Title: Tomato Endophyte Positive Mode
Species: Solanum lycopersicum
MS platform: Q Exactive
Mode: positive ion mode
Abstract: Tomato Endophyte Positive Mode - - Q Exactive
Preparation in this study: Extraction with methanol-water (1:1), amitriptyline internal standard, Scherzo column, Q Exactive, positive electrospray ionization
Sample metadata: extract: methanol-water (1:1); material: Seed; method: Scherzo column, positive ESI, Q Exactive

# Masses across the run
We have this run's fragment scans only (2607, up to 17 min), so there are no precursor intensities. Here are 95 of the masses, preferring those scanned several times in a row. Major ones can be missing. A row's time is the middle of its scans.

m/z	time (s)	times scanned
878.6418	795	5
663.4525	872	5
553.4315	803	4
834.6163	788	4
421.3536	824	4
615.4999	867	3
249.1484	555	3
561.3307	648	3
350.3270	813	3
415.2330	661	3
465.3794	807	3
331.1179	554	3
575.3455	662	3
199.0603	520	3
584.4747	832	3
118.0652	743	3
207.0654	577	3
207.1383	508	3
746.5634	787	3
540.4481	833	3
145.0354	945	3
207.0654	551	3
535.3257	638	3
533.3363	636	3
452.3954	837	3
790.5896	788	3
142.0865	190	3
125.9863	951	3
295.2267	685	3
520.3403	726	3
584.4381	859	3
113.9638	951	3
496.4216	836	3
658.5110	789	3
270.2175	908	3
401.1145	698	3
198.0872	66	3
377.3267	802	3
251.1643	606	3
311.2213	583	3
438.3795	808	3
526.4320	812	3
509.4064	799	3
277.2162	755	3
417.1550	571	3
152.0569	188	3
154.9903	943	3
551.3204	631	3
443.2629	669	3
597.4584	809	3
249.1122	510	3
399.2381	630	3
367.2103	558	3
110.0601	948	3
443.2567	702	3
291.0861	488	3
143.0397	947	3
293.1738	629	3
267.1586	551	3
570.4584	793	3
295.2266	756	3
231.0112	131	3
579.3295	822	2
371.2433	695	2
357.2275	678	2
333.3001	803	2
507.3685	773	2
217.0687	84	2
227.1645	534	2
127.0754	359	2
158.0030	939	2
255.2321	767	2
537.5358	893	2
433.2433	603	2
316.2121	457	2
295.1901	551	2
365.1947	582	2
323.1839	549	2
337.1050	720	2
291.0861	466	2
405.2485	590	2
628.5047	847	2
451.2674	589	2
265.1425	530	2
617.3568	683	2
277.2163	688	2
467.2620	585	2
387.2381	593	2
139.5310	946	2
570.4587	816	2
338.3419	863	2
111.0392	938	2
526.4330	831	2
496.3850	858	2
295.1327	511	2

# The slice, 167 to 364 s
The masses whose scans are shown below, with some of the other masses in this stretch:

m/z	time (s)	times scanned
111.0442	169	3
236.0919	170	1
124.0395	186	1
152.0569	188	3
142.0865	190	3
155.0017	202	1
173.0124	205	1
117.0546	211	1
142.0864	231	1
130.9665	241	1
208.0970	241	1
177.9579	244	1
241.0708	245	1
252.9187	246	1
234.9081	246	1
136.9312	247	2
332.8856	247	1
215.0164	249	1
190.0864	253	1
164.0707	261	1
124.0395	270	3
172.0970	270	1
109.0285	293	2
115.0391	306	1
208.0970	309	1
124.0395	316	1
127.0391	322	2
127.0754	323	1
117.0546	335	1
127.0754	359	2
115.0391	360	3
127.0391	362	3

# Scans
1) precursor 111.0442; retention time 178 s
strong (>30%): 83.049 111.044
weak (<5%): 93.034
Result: Likely formula C6H6O2 ([M+H]+, ion C6H7O2+). (p = 0.82).
Ranked candidates for C6H6O2 [M+H]+: Hydroquinone, Oc1ccc(O)cc1, p=9% | Resorcinol, Oc1cccc(O)c1, p=6% | Catechol, Oc1ccccc1O, p=6% | 5-Methylfurfural, Cc1ccc(C=O)o1, p=4% | not listed, p=75%
Peak formulas, by exact mass: 83.049: C5H7O+ loss of CO | 111.044: precursor

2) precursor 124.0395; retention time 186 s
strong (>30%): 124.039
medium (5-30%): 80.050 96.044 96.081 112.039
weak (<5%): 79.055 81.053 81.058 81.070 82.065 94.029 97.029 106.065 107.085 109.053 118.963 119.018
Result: Best ion formula, uncertain: C6H6NO2+. May be an in-source fragment. (p = 0.84).
Peak formulas, by exact mass: 80.050: C5H6N+ loss of CO2 | 94.029: C5H4NO+ loss of CH2O | 96.044: C5H6NO+ loss of CO | 97.029: C5H5O2+ loss of HCN | 124.039: precursor

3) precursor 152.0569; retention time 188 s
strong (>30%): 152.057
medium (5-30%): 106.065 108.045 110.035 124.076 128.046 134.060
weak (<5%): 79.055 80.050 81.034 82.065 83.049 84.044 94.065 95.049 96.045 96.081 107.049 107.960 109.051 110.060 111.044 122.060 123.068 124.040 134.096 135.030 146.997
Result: The ion is C5H6N5O+.

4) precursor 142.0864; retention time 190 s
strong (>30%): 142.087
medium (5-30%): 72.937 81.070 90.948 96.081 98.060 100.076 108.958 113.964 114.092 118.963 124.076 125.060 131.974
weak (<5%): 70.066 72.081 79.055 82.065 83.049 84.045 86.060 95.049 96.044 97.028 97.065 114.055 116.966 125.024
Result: The ion is C7H12NO2+. (p = 0.93).
Peak formulas, by exact mass: 70.066: C4H8N+ loss of C3H4O2 | 72.081: C4H10N+ loss of C3H2O2 | 79.055: C6H7+ loss of CH5NO2 | 81.070: C6H9+ loss of CH3NO2 | 82.065: C5H8N+ loss of C2H4O2 | 83.049: C5H7O+ loss of C2H5NO | 84.045: C4H6NO+ loss of C3H6O | 86.060: C4H8NO+ loss of C3H4O | 95.049: C6H7O+ loss of CH5NO | 96.044: C5H6NO+ loss of C2H6O | 96.081: C6H10N+ loss of CH2O2 | 97.028: C5H5O2+ loss of C2H7N | 97.065: C6H9O+ loss of CH3NO | 98.060: C5H8NO+ loss of C2H4O | 100.076: C5H10NO+ loss of C2H2O | 114.055: C5H8NO2+ loss of C2H4 | 114.092: C6H12NO+ loss of CO | 124.076: C7H10NO+ loss of H2O | 125.060: C7H9O2+ loss of NH3 | 142.087: precursor

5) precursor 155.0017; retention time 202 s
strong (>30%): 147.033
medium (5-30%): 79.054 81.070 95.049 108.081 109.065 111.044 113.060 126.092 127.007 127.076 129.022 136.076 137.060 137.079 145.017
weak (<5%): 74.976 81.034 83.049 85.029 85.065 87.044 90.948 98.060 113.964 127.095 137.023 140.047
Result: Formula: undetermined. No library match.

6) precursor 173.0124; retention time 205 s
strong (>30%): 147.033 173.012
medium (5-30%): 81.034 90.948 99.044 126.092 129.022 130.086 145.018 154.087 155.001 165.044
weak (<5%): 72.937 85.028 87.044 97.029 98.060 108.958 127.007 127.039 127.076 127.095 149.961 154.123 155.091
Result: Probably not a sample metabolite as such: calcium adduct ion, CaC5H9O4+. (p = 0.59)

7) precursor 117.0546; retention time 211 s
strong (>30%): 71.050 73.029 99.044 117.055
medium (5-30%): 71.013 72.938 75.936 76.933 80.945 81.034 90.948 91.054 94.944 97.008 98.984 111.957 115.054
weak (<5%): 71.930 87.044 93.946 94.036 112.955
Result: Likely formula C5H8O3 ([M+H]+, ion C5H9O3+). (p = 0.73).
Peak formulas, by exact mass: 71.013: C3H3O2+ loss of C2H6O | 71.050: C4H7O+ loss of CH2O2 | 73.029: C3H5O2+ loss of C2H4O | 81.034: C5H5O+ loss of 2 H2O | 87.044: C4H7O2+ loss of CH2O | 99.044: C5H7O2+ loss of H2O | 117.055: precursor

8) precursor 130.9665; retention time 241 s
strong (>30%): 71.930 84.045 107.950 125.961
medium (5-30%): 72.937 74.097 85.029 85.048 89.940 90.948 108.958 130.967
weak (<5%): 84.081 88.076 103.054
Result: Reads as inorganic or metal-containing ion. (p = 0.80)

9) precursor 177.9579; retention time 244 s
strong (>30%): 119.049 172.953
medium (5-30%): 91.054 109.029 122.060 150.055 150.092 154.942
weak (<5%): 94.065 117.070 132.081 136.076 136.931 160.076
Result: Formula: undetermined. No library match.

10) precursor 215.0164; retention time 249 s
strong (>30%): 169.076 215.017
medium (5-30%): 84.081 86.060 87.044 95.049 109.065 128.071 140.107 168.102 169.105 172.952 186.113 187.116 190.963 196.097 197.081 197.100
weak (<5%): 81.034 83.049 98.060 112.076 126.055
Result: Reads as inorganic or metal-containing ion. A better scan would help confirm this. (p = 0.78)

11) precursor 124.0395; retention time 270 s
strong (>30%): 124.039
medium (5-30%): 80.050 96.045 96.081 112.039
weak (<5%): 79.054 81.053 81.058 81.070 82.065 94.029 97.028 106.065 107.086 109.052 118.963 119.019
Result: Best ion formula, uncertain: C6H6NO2+. This spectrum alone may not be enough to confirm it. (p = 0.76).
Ranked candidates for C6H5NO2 [M+H]+: nicotinic acid, O=C(O)c1cccnc1, p=34% | Isonicotinic acid, O=C(O)c1ccncc1, p=3% | not listed, p=63%
Peak formulas, by exact mass: 80.050: C5H6N+ loss of CO2 | 94.029: C5H4NO+ loss of CH2O | 96.045: C5H6NO+ loss of CO | 97.028: C5H5O2+ loss of HCN | 124.039: precursor

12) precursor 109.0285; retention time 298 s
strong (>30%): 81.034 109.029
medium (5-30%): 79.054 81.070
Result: The ion is C6H5O2+. (p = 1.00).
Ranked candidates: 1,4-benzoquinone, O=C1C=CC(=O)C=C1 as [M+H]+, p=23% | 1,2-Benzoquinone, O=C1C=CC=CC1=O as [M+H]+, p=15% | 5-Hydroxymethyl-2-furancarboxaldehyde, O=Cc1ccc(CO)o1 as [M+H-H2O]+, p=14% | Pyrogallol, Oc1cccc(O)c1O as [M+H-H2O]+, p=4% | Hydroxyquinol, Oc1ccc(O)c(O)c1 as [M+H-H2O]+, p=3% | not listed, p=41%
Peak formulas, by exact mass: 81.034: C5H5O+ loss of CO | 109.029: precursor

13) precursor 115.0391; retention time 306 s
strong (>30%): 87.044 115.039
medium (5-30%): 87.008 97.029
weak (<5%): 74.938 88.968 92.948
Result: Likely formula C5H6O3 ([M+H]+, ion C5H7O3+). (p = 0.89).
Ranked candidates for C5H6O3 [M+H]+: 2,3-dihydro-1,4-dioxepin-5-one, O=C1C=COCCO1, p=10% | 2H-pyran-4,5-diol, OC1=CCOC=C1O, p=3% | not listed, p=87%
Peak formulas, by exact mass: 87.008: C3H3O3+ loss of C2H4 | 87.044: C4H7O2+ loss of CO | 97.029: C5H5O2+ loss of H2O | 115.039: precursor

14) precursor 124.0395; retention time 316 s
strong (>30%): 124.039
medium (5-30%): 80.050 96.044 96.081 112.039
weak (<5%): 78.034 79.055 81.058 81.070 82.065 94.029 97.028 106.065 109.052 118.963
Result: Likely formula C6H5NO2 ([M+H]+, ion C6H6NO2+). (p = 0.76).
Peak formulas, by exact mass: 78.034: C5H4N+ loss of CH2O2 | 80.050: C5H6N+ loss of CO2 | 94.029: C5H4NO+ loss of CH2O | 96.044: C5H6NO+ loss of CO | 97.028: C5H5O2+ loss of HCN | 124.039: precursor

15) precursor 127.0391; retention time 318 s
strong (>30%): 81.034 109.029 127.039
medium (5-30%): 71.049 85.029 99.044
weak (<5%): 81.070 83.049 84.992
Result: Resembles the [M+H-H2O]+ spectrum of 3,4-dihydroxyphenylglycol (OCC(O)c1ccc(O)c(O)c1, m/z 153.0546); the precursor differs by -C2H2. (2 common, 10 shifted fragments) Ion formula C6H7O3+. The formula is firmer than the structure.
Peak formulas, by exact mass: 71.049: C4H7O+ loss of C2O2 | 81.034: C5H5O+ loss of CH2O2 | 83.049: C5H7O+ loss of CO2 | 85.029: C4H5O2+ loss of C2H2O | 99.044: C5H7O2+ loss of CO | 109.029: C6H5O2+ loss of H2O | 127.039: precursor

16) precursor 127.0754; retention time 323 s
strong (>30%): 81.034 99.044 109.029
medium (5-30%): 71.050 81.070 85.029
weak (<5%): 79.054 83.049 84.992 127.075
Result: Likely formula C7H10O2 ([M+H]+, ion C7H11O2+). (p = 0.80).
Ranked candidates for C7H10O2 [M+H]+: 2-(Ethoxymethyl)furan, CCOCc1ccco1, p=31% | 6-heptynoic acid, C#CCCCCC(=O)O, p=8% | 3-propylcyclobutane-1,2-dione, CCCC1CC(=O)C1=O, p=3% | not listed, p=58%
Peak formulas, by exact mass: 71.050: C4H7O+ loss of C3H4O | 81.034: C5H5O+ loss of C2H6O | 81.070: C6H9+ loss of CH2O2 | 83.049: C5H7O+ loss of C2H4O | 85.029: C4H5O2+ loss of C3H6 | 99.044: C5H7O2+ loss of C2H4 | 127.075: precursor

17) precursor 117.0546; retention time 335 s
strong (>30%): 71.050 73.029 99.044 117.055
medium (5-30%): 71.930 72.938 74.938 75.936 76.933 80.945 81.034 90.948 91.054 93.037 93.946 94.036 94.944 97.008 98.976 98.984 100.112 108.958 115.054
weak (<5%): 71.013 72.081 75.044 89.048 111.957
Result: Likely formula C5H8O3 ([M+H]+, ion C5H9O3+). (p = 0.73).
Peak formulas, by exact mass: 71.050: C4H7O+ loss of CH2O2 | 73.029: C3H5O2+ loss of C2H4O | 81.034: C5H5O+ loss of 2 H2O | 99.044: C5H7O2+ loss of H2O | 117.055: precursor

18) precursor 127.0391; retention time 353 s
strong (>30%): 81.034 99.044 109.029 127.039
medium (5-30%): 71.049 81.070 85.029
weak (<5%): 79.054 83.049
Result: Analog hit: 3,4-dihydroxyphenylglycol | OCC(O)c1ccc(O)c(O)c1 | [M+H-H2O]+ | delta -26.0157 | -C2H2. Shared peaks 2, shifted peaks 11. Ion formula C6H7O3+. The link is tentative.
Peak formulas, by exact mass: 71.049: C4H7O+ loss of C2O2 | 81.034: C5H5O+ loss of CH2O2 | 83.049: C5H7O+ loss of CO2 | 85.029: C4H5O2+ loss of C2H2O | 99.044: C5H7O2+ loss of CO | 109.029: C6H5O2+ loss of H2O | 127.039: precursor

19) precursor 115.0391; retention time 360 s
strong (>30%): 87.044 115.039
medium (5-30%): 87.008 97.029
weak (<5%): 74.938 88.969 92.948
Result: Likely formula C5H6O3 ([M+H]+, ion C5H7O3+). (p = 0.89).
Ranked candidates for C5H6O3 [M+H]+: 2,3-dihydro-1,4-dioxepin-5-one, O=C1C=COCCO1, p=10% | 2H-pyran-4,5-diol, OC1=CCOC=C1O, p=3% | not listed, p=87%
Peak formulas, by exact mass: 87.008: C3H3O3+ loss of C2H4 | 87.044: C4H7O2+ loss of CO | 97.029: C5H5O2+ loss of H2O | 115.039: precursor

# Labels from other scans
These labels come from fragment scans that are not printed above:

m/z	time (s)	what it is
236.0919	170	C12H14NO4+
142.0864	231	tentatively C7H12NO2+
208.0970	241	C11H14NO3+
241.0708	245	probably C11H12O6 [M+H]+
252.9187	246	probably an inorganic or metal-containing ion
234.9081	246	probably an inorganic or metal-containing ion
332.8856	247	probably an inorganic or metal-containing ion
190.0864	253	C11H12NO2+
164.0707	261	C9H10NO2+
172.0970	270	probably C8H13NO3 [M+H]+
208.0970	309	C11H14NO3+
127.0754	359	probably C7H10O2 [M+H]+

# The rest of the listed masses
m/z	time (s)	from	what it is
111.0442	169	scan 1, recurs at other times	probably C6H6O2 [M+H]+ (perhaps background, or a peak's tail)
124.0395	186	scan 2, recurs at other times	tentatively C6H6NO2+ (perhaps background, or a peak's tail)
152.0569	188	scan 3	probably C5H6N5O+
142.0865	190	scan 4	C7H12NO2+
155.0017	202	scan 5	unknown
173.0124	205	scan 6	probably a calcium adduct ion
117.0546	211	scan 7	probably C5H8O3 [M+H]+
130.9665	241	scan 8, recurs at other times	probably an inorganic or metal-containing ion (perhaps background, or a peak's tail)
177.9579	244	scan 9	unknown
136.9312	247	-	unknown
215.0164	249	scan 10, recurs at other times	probably an inorganic or metal-containing ion (perhaps background, or a peak's tail)
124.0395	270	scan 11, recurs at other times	tentatively C6H6NO2+ (perhaps background, or a peak's tail)
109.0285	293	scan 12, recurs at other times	C6H5O2+ (perhaps background, or a peak's tail)
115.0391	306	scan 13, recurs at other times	probably C5H6O3 [M+H]+ (perhaps background, or a peak's tail)
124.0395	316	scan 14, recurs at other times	probably C6H5NO2 [M+H]+ (perhaps background, or a peak's tail)
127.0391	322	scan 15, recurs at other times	C6H7O3+ (perhaps background, or a peak's tail)
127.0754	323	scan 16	probably C7H10O2 [M+H]+
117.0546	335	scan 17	probably C5H8O3 [M+H]+
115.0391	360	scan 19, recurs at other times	probably C5H6O3 [M+H]+ (perhaps background, or a peak's tail)
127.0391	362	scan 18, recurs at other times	C6H7O3+ (perhaps background, or a peak's tail)